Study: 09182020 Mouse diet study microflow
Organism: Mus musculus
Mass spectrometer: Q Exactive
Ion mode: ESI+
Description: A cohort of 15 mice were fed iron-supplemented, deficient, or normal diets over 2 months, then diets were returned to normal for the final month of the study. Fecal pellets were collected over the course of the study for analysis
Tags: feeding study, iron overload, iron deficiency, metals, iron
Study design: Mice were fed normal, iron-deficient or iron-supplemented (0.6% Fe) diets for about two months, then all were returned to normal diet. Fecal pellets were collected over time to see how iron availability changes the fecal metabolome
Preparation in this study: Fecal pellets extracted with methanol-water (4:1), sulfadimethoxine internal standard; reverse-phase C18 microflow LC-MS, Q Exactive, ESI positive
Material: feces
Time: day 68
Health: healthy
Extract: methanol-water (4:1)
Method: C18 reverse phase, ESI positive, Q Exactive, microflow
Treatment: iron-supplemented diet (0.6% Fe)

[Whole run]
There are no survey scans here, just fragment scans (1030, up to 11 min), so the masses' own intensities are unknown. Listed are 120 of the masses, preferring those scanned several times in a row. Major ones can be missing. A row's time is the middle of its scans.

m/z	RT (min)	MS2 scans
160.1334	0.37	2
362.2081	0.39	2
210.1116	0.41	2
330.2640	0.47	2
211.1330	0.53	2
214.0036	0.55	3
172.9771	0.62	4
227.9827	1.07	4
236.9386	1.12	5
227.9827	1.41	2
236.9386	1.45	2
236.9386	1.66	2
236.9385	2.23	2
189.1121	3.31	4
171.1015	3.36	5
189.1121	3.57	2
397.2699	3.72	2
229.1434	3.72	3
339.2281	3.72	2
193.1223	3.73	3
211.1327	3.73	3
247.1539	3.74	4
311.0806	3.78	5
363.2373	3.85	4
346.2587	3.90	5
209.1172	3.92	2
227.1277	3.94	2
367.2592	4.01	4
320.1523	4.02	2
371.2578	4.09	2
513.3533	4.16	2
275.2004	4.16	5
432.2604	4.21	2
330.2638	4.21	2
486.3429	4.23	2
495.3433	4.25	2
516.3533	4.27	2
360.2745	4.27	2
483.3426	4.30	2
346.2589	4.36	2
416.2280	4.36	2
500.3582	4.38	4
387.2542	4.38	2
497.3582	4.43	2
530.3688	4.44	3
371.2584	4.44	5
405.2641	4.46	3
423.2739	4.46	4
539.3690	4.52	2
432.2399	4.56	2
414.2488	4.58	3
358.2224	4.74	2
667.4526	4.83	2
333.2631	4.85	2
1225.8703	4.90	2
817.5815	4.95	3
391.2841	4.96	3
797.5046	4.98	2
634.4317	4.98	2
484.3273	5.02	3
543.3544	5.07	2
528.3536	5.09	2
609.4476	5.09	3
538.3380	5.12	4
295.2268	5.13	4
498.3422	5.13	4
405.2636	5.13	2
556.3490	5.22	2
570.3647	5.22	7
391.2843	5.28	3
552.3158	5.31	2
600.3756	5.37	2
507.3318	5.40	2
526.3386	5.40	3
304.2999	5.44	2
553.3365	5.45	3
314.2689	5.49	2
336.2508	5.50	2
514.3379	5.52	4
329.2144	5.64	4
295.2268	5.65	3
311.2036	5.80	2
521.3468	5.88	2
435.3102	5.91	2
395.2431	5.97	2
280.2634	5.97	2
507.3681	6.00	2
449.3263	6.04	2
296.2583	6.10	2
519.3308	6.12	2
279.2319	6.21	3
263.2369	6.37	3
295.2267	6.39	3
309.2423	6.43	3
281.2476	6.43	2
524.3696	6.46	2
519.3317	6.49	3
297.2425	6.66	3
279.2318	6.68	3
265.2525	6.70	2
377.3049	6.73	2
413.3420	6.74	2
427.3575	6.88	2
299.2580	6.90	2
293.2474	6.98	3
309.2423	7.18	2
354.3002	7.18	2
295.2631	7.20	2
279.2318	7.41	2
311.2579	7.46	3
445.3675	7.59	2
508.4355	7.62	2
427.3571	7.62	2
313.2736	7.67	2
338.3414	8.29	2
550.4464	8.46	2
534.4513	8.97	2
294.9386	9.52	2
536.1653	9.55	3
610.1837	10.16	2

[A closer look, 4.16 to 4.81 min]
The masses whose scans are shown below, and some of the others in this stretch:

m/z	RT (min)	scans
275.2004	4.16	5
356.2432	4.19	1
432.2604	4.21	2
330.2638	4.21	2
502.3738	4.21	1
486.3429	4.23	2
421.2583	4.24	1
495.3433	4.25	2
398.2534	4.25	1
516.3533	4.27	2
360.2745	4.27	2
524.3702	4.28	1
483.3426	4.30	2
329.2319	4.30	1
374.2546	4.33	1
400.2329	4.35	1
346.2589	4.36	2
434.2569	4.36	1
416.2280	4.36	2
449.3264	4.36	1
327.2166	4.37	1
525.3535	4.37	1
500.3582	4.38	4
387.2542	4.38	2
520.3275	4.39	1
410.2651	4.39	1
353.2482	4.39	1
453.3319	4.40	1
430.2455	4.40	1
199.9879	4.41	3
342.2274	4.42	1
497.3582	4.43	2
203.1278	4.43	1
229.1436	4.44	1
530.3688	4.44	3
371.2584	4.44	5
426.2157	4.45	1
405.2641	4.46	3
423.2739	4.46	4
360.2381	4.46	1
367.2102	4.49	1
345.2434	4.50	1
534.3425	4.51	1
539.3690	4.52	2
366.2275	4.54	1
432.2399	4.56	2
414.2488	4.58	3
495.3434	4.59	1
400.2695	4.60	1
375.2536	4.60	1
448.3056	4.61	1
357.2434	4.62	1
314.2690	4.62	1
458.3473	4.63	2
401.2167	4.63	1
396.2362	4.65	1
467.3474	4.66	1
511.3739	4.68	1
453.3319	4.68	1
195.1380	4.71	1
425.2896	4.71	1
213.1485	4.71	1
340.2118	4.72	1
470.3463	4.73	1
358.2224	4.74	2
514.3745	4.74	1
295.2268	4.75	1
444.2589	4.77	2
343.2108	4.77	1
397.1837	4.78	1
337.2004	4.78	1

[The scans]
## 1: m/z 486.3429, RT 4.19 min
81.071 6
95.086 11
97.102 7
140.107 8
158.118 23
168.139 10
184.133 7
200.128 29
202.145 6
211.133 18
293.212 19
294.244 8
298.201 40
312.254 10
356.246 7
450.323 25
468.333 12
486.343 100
Ion formula probably C26H48NO7+. Estimated probability 0.51.
Peak formulas, by exact mass:
486.343 C26H48NO7+ (precursor)
468.333 C26H46NO6+ (loss of H2O)
450.323 C26H44NO5+ (loss of 2 H2O)
312.254 C18H34NO3+
294.244 C18H32NO2+
293.212 C18H29O3+
211.133 C12H19O3+
202.145 C10H20NO3+
200.128 C10H18NO3+
168.139 C10H18NO+
158.118 C8H16NO2+
140.107 C8H14NO+
97.102 C7H13+
95.086 C7H11+
81.071 C6H9+

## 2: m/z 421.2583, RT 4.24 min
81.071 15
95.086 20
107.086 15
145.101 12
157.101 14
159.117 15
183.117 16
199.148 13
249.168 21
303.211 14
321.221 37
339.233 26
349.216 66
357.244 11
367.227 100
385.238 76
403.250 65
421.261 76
The ion is C24H37O6+. Estimated probability 1.00.
Peak formulas, by exact mass:
421.261 C24H37O6+ (precursor)
403.250 C24H35O5+ (loss of H2O)
385.238 C24H33O4+ (loss of 2 H2O)
357.244 C23H33O3+ (loss of CH2O2 + H2O)
349.216 C24H29O2+
339.233 C23H31O2+
199.148 C15H19+
183.117 C14H15+
159.117 C12H15+
157.101 C12H13+
145.101 C11H13+
107.086 C8H11+
95.086 C7H11+
81.071 C6H9+

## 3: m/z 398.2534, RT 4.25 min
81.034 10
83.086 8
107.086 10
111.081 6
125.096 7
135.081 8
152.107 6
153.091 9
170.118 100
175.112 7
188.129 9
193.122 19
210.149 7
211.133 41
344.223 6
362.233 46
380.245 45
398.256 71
Ion formula probably C21H36NO6+. Estimated probability 0.88.
Peak formulas, by exact mass:
398.256 C21H36NO6+ (precursor)
380.245 C21H34NO5+ (loss of H2O)
362.233 C21H32NO4+ (loss of 2 H2O)
344.223 C21H30NO3+ (loss of 3 H2O)
211.133 C12H19O3+
210.149 C12H20NO2+
193.122 C12H17O2+
188.129 C9H18NO3+
175.112 C12H15O+
170.118 C9H16NO2+
153.091 C9H13O2+
152.107 C9H14NO+
135.081 C9H11O+
125.096 C8H13O+
111.081 C7H11O+
107.086 C8H11+
83.086 C6H11+
81.034 C5H5O+

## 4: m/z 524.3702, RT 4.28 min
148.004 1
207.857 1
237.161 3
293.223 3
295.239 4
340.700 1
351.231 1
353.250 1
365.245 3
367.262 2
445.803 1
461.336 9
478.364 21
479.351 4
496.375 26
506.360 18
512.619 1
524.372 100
Ion formula probably C28H50N3O6+. Another ion of the same compound would help confirm this. Estimated probability 0.76.
Peak formulas, by exact mass:
524.372 C28H50N3O6+ (precursor)
506.360 C28H48N3O5+ (loss of H2O)
496.375 C27H50N3O5+ (loss of CO)
478.364 C27H48N3O4+ (loss of CH2O2)
365.245 C20H33N2O4+
295.239 C17H31N2O2+
293.223 C17H29N2O2+
237.161 C13H21N2O2+

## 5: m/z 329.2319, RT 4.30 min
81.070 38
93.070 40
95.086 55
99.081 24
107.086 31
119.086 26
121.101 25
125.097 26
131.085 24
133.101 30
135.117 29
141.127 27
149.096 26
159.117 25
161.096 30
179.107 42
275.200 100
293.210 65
The ion is C18H33O5+. Estimated probability 0.97.
Peak formulas, by exact mass:
179.107 C11H15O2+
161.096 C11H13O+
159.117 C12H15+
149.096 C10H13O+
141.127 C9H17O+
131.085 C10H11+
125.097 C8H13O+
119.086 C9H11+
107.086 C8H11+
99.081 C6H11O+
95.086 C7H11+
93.070 C7H9+
81.070 C6H9+

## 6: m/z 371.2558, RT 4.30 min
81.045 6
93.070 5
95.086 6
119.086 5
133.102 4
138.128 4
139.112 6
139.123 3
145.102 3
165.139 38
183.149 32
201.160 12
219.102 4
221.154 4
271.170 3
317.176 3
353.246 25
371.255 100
Losses from the precursor: H2O to 353.246. By mass alone: 165.139 C10H17N2+, 145.102 C11H13+, 139.123 C8H15N2+, 139.112 C9H15O+, 138.128 C9H16N+, 119.086 C9H11+, 95.086 C7H11+, 93.070 C7H9+, 81.045 C4H5N2+.

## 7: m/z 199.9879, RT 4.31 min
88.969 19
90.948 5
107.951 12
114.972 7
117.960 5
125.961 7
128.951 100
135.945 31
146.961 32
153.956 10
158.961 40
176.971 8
Reads as inorganic or metal-containing ion. Estimated probability 0.80.

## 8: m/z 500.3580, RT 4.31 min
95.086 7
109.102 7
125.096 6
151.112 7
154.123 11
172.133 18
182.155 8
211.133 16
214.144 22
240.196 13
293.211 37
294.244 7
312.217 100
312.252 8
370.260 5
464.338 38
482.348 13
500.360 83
Ion formula probably C27H50NO7+. Estimated probability 0.89.
Peak formulas, by exact mass:
500.360 C27H50NO7+ (precursor)
482.348 C27H48NO6+ (loss of H2O)
464.338 C27H46NO5+ (loss of 2 H2O)
370.260 C20H36NO5+
312.217 C17H30NO4+
294.244 C18H32NO2+
293.211 C18H29O3+
240.196 C14H26NO2+
214.144 C11H20NO3+
211.133 C12H19O3+
182.155 C11H20NO+
172.133 C9H18NO2+
154.123 C9H16NO+
151.112 C10H15O+
125.096 C8H13O+
109.102 C8H13+
95.086 C7H11+

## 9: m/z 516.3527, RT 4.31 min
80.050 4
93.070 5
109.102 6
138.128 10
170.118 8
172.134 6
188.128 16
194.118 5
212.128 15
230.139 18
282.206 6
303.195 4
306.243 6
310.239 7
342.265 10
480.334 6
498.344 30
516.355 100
Ion formula probably C27H50NO8+. Estimated probability 0.88.
Peak formulas, by exact mass:
516.355 C27H50NO8+ (precursor)
498.344 C27H48NO7+ (loss of H2O)
480.334 C27H46NO6+ (loss of 2 H2O)
342.265 C19H36NO4+
310.239 C18H32NO3+
306.243 C19H32NO2+
230.139 C11H20NO4+
212.128 C11H18NO3+
194.118 C11H16NO2+
188.128 C9H18NO3+
172.134 C9H18NO2+
170.118 C9H16NO2+
138.128 C9H16N+
109.102 C8H13+
93.070 C7H9+
80.050 C5H6N+

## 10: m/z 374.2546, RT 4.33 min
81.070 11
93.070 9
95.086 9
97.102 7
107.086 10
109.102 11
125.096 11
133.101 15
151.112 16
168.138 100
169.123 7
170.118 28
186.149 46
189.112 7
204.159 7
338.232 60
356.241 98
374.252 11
Ion formula probably C19H36NO6+. Estimated probability 0.69.
Peak formulas, by exact mass:
374.252 C19H36NO6+ (precursor)
189.112 C9H17O4+
186.149 C10H20NO2+
170.118 C9H16NO2+
169.123 C10H17O2+
168.138 C10H18NO+
151.112 C10H15O+
125.096 C8H13O+
109.102 C8H13+
107.086 C8H11+
97.102 C7H13+
95.086 C7H11+
93.070 C7H9+
81.070 C6H9+

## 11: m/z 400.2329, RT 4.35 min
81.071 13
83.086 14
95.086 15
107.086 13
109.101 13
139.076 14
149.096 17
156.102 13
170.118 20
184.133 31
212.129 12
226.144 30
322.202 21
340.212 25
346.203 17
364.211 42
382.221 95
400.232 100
Losses from the precursor: 3 H2O to 346.203. By mass alone: 156.102 C8H14NO2+, 149.096 C10H13O+, 139.076 C8H11O2+, 109.101 C8H13+, 107.086 C8H11+, 95.086 C7H11+, 83.086 C6H11+, 81.071 C6H9+.

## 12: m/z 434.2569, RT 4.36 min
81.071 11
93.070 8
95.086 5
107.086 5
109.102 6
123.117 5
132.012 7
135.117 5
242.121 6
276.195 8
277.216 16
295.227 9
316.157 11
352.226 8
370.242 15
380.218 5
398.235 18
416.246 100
C21H40NO6S+; most likely C21H39NO6S as [M+H]+. No structure assigned.

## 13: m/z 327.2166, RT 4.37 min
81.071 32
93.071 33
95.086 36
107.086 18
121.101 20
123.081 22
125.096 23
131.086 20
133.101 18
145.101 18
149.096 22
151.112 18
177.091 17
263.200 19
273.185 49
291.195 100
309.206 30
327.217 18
The ion is C18H31O5+. Estimated probability 1.00.
Peak formulas, by exact mass:
327.217 C18H31O5+ (precursor)
309.206 C18H29O4+ (loss of H2O)
273.185 C18H25O2+ (loss of 3 H2O)
177.091 C11H13O2+
151.112 C10H15O+
149.096 C10H13O+
145.101 C11H13+
131.086 C10H11+
125.096 C8H13O+
123.081 C8H11O+
107.086 C8H11+
95.086 C7H11+
93.071 C7H9+
81.071 C6H9+

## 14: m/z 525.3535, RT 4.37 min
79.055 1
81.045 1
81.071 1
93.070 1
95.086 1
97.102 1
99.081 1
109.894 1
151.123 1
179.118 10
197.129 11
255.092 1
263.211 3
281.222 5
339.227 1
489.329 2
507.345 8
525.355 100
Losses from the precursor: H2O to 507.345. By mass alone: 151.123 C9H15N2+, 99.081 C6H11O+, 97.102 C7H13+, 95.086 C7H11+, 93.070 C7H9+, 81.071 C6H9+, 81.045 C4H5N2+, 79.055 C6H7+.

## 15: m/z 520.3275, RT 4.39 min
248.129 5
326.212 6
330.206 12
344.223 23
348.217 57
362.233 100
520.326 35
Tentative formulas, best first: C29H46NO7+ 0.50. Assuming C29H46NO7+: assigned product ions: 362.233 C21H32NO4+, 348.217 C20H30NO4+, 344.223 C21H30NO3+, 330.206 C20H28NO3+, 326.212 C21H28NO2+, 248.129 C14H18NO3+.

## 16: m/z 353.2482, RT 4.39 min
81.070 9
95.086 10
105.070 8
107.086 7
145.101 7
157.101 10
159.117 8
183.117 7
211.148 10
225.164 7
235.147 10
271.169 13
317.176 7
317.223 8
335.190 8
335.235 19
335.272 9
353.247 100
The ion is C24H33O2+. This scan alone may not settle the call. Estimated probability 0.97.
Peak formulas, by exact mass:
353.247 C24H33O2+ (precursor)
271.169 C18H23O2+ (loss of C6H10)
225.164 C17H21+
211.148 C16H19+
183.117 C14H15+
159.117 C12H15+
157.101 C12H13+
145.101 C11H13+
107.086 C8H11+
105.070 C8H9+
95.086 C7H11+
81.070 C6H9+

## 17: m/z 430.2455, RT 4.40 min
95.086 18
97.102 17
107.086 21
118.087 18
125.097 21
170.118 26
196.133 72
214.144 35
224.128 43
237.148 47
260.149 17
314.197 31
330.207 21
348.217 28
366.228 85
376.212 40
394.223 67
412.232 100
By mass alone: 125.097 C8H13O+, 118.087 C5H12NO2+, 107.086 C8H11+, 97.102 C7H13+, 95.086 C7H11+.

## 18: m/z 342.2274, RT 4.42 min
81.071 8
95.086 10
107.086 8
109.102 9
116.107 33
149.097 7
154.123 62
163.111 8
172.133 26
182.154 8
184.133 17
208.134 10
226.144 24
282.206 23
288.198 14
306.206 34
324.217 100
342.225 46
The ion is C18H32NO5+. Estimated probability 0.96.
Peak formulas, by exact mass:
342.225 C18H32NO5+ (precursor)
324.217 C18H30NO4+ (loss of H2O)
288.198 C18H26NO2+ (loss of 3 H2O)
226.144 C12H20NO3+
208.134 C12H18NO2+
184.133 C10H18NO2+
182.154 C11H20NO+
172.133 C9H18NO2+
163.111 C11H15O+
154.123 C9H16NO+
149.097 C10H13O+
116.107 C6H14NO+
109.102 C8H13+
107.086 C8H11+
95.086 C7H11+
81.071 C6H9+

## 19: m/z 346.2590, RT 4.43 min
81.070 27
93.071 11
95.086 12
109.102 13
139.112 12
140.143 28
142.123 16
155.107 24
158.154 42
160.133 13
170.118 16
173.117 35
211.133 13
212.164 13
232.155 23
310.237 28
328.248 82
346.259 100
C18H36NO5+; most likely C18H35NO5 as [M+H]+. No structure assigned. This scan alone may not settle the call. Estimated probability 0.79.
Peak formulas, by exact mass:
346.259 C18H36NO5+ (precursor)
328.248 C18H34NO4+ (loss of H2O)
232.155 C11H22NO4+
212.164 C12H22NO2+
173.117 C9H17O3+
170.118 C9H16NO2+
160.133 C8H18NO2+
158.154 C9H20NO+
155.107 C9H15O2+
142.123 C8H16NO+
140.143 C9H18N+
139.112 C9H15O+
109.102 C8H13+
95.086 C7H11+
93.071 C7H9+
81.070 C6H9+

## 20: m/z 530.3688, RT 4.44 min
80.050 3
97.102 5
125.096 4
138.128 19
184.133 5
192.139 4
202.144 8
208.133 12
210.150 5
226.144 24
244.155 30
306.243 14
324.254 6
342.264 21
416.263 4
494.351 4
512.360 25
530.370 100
Ion formula probably C28H52NO8+. Estimated probability 0.87.
Peak formulas, by exact mass:
530.370 C28H52NO8+ (precursor)
512.360 C28H50NO7+ (loss of H2O)
494.351 C28H48NO6+ (loss of 2 H2O)
342.264 C19H36NO4+
324.254 C19H34NO3+
306.243 C19H32NO2+
244.155 C12H22NO4+
226.144 C12H20NO3+
210.150 C12H20NO2+
208.133 C12H18NO2+
202.144 C10H20NO3+
192.139 C12H18NO+
184.133 C10H18NO2+
138.128 C9H16N+
125.096 C8H13O+
97.102 C7H13+
80.050 C5H6N+

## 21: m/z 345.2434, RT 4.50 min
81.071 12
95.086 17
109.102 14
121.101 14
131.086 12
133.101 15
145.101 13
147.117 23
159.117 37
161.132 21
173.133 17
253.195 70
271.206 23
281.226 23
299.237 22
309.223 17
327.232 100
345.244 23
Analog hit: Muricholic acid | CC(CCC(=O)O)C1CCC2C3C(O)C(O)C4CC(O)CCC4(C)C3CCC12C | [M+H-2H2O]+ | delta -28.0313 | -C2H4. Ion formula C22H33O3+. The link is tentative.
Peak formulas, by exact mass:
345.244 C22H33O3+ (precursor)
327.232 C22H31O2+ (loss of H2O)
309.223 C22H29O+ (loss of 2 H2O)
173.133 C13H17+
161.132 C12H17+
159.117 C12H15+
145.101 C11H13+
131.086 C10H11+
109.102 C8H13+
95.086 C7H11+
81.071 C6H9+

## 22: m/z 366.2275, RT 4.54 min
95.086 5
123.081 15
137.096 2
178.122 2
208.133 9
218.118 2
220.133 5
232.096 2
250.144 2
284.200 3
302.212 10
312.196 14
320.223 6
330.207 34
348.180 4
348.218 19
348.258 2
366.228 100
The ion is C20H32NO5+. Estimated probability 0.99.
Peak formulas, by exact mass:
366.228 C20H32NO5+ (precursor)
348.218 C20H30NO4+ (loss of H2O)
330.207 C20H28NO3+ (loss of 2 H2O)
320.223 C19H30NO3+ (loss of CH2O2)
312.196 C20H26NO2+ (loss of 3 H2O)
302.212 C19H28NO2+ (loss of CH2O2 + H2O)
250.144 C14H20NO3+
220.133 C13H18NO2+
218.118 C13H16NO2+
208.133 C12H18NO2+
137.096 C9H13O+
123.081 C8H11O+
95.086 C7H11+

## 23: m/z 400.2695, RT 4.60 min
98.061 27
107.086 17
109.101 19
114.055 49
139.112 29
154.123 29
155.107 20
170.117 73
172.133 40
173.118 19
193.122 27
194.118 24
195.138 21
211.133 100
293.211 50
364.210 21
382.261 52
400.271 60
Losses from the precursor: H2O to 382.261. By mass alone: 173.118 C9H17O3+, 139.112 C9H15O+, 114.055 C5H8NO2+, 109.101 C8H13+, 107.086 C8H11+, 98.061 C5H8NO+.

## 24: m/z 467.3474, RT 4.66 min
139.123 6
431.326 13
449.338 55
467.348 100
Ion formula probably C26H47N2O5+. Estimated probability 0.52.
Peak formulas, by exact mass:
467.348 C26H47N2O5+ (precursor)
449.338 C26H45N2O4+ (loss of H2O)
139.123 C8H15N2+

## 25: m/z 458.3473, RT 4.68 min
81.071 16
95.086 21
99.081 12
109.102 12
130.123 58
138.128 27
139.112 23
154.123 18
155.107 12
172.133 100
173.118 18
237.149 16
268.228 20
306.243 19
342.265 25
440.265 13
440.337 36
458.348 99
The ion is C25H48NO6+. Estimated probability 0.92.
Peak formulas, by exact mass:
458.348 C25H48NO6+ (precursor)
440.337 C25H46NO5+ (loss of H2O)
342.265 C19H36NO4+
268.228 C16H30NO2+
237.149 C14H21O3+
173.118 C9H17O3+
172.133 C9H18NO2+
155.107 C9H15O2+
154.123 C9H16NO+
139.112 C9H15O+
138.128 C9H16N+
130.123 C7H16NO+
109.102 C8H13+
99.081 C6H11O+
95.086 C7H11+
81.071 C6H9+

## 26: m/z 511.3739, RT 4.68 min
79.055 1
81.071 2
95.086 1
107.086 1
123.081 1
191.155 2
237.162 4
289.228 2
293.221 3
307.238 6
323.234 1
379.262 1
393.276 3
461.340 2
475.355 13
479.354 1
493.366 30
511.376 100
Level 4: C28H50N2O6 | [M+H]+.
Peak formulas, by exact mass:
511.376 C28H51N2O6+ (precursor)
493.366 C28H49N2O5+ (loss of H2O)
475.355 C28H47N2O4+ (loss of 2 H2O)
461.340 C27H45N2O4+
393.276 C22H37N2O4+
323.234 C18H31N2O3+
289.228 C18H29N2O+
191.155 C12H19N2+
123.081 C8H11O+
107.086 C8H11+
95.086 C7H11+
81.071 C6H9+
79.055 C6H7+

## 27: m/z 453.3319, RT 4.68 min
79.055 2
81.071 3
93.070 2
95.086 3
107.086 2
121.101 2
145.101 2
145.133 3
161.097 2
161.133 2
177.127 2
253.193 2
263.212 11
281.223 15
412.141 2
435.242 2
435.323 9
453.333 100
Ion formula probably C25H45N2O5+. Another ion of the same compound would help confirm this. Estimated probability 0.55.
Peak formulas, by exact mass:
453.333 C25H45N2O5+ (precursor)
435.323 C25H43N2O4+ (loss of H2O)
281.223 C16H29N2O2+
263.212 C16H27N2O+
177.127 C12H17O+
161.133 C12H17+
161.097 C11H13O+
145.133 C7H17N2O+
145.101 C11H13+
107.086 C8H11+
95.086 C7H11+
93.070 C7H9+
81.071 C6H9+
79.055 C6H7+

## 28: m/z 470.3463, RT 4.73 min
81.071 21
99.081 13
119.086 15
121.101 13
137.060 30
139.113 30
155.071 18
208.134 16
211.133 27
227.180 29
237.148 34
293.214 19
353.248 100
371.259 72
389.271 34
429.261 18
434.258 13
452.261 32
By mass alone: 155.071 C8H11O3+, 139.113 C9H15O+, 119.086 C9H11+, 99.081 C6H11O+.

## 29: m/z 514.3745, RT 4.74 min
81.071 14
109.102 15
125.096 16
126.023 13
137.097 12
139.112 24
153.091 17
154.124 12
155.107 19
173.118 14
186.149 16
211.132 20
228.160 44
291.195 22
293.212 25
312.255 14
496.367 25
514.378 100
Losses from the precursor: H2O to 496.367. By mass alone: 173.118 C9H17O3+, 154.124 C9H16NO+, 139.112 C9H15O+, 137.097 C9H13O+, 125.096 C8H13O+, 109.102 C8H13+.

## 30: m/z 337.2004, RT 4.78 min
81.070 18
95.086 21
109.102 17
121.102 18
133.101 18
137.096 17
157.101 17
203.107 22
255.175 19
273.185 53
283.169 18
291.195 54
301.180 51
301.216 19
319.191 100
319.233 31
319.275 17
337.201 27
The ion is C19H29O5+. Estimated probability 0.98.
Peak formulas, by exact mass:
337.201 C19H29O5+ (precursor)
319.191 C19H27O4+ (loss of H2O)
301.180 C19H25O3+ (loss of 2 H2O)
291.195 C18H27O3+ (loss of CH2O2)
255.175 C18H23O+
203.107 C13H15O2+
157.101 C12H13+
137.096 C9H13O+
109.102 C8H13+
95.086 C7H11+
81.070 C6H9+

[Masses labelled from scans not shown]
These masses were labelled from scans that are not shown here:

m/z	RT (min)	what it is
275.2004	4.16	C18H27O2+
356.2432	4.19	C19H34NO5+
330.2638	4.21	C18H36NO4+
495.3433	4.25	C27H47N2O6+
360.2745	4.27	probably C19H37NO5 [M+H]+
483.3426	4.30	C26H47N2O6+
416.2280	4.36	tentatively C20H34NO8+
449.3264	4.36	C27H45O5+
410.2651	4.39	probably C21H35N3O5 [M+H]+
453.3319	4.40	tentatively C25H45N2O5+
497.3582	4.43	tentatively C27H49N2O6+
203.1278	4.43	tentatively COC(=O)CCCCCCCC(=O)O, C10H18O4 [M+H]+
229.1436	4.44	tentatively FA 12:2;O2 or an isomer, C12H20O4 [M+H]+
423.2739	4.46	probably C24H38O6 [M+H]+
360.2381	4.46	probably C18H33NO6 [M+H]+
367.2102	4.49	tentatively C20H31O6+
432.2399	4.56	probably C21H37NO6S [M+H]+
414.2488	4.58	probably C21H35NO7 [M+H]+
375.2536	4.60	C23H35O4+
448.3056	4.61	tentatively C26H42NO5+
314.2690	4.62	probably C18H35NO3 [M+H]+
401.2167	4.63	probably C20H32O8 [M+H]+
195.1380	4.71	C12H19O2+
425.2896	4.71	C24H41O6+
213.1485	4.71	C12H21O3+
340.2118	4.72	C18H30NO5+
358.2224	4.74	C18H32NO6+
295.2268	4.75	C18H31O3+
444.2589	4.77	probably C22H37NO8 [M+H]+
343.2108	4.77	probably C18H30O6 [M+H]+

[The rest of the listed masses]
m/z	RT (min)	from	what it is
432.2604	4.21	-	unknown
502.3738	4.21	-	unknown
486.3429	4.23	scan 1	tentatively C26H48NO7+
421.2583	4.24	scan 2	C24H37O6+
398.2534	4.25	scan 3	tentatively C21H36NO6+
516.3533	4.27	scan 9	tentatively C27H50NO8+
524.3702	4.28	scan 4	tentatively C28H50N3O6+
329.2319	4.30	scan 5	C18H33O5+
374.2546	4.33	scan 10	tentatively C19H36NO6+
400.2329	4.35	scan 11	unknown
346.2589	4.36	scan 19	probably C18H35NO5 [M+H]+
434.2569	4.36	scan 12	probably C21H39NO6S [M+H]+
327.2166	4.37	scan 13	C18H31O5+
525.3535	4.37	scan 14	unknown
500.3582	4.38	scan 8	tentatively C27H50NO7+
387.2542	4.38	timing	probably [M+H-2H2O]+ of the molecule that gives 423.2739 (C24H38O6)
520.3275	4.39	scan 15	unknown
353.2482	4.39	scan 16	probably C24H33O2+
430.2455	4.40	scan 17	unknown
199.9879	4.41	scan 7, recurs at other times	probably an inorganic or metal-containing ion (perhaps background, or a peak's tail)
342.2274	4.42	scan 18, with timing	probably [M+H-H2O]+ of the molecule that gives 360.2381 (C18H33NO6)
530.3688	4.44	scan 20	tentatively C28H52NO8+
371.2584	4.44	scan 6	unknown
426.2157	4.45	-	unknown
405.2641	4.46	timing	probably [M+H-H2O]+ of the molecule that gives 423.2739 (C24H38O6)
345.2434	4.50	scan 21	C22H33O3+
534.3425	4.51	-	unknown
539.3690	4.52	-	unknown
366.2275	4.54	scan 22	C20H32NO5+
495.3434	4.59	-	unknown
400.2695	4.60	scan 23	unknown
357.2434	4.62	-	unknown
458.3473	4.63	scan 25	C25H48NO6+
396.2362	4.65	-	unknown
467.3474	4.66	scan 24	tentatively C26H47N2O5+
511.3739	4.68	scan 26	probably C28H50N2O6 [M+H]+
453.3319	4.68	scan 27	tentatively C25H45N2O5+
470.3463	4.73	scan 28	unknown
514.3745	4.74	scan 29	unknown
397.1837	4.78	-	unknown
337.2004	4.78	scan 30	C19H29O5+

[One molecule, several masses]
- At 4.46 min, 3 masses probably come from one molecule, C24H38O6: 423.2739 [M+H]+, 405.2641 [M+H-H2O]+ and 387.2542 [M+H-2H2O]+.
- At 4.46 min, 2 masses probably come from one molecule, C18H33NO6: 360.2381 [M+H]+ and 342.2274 [M+H-H2O]+.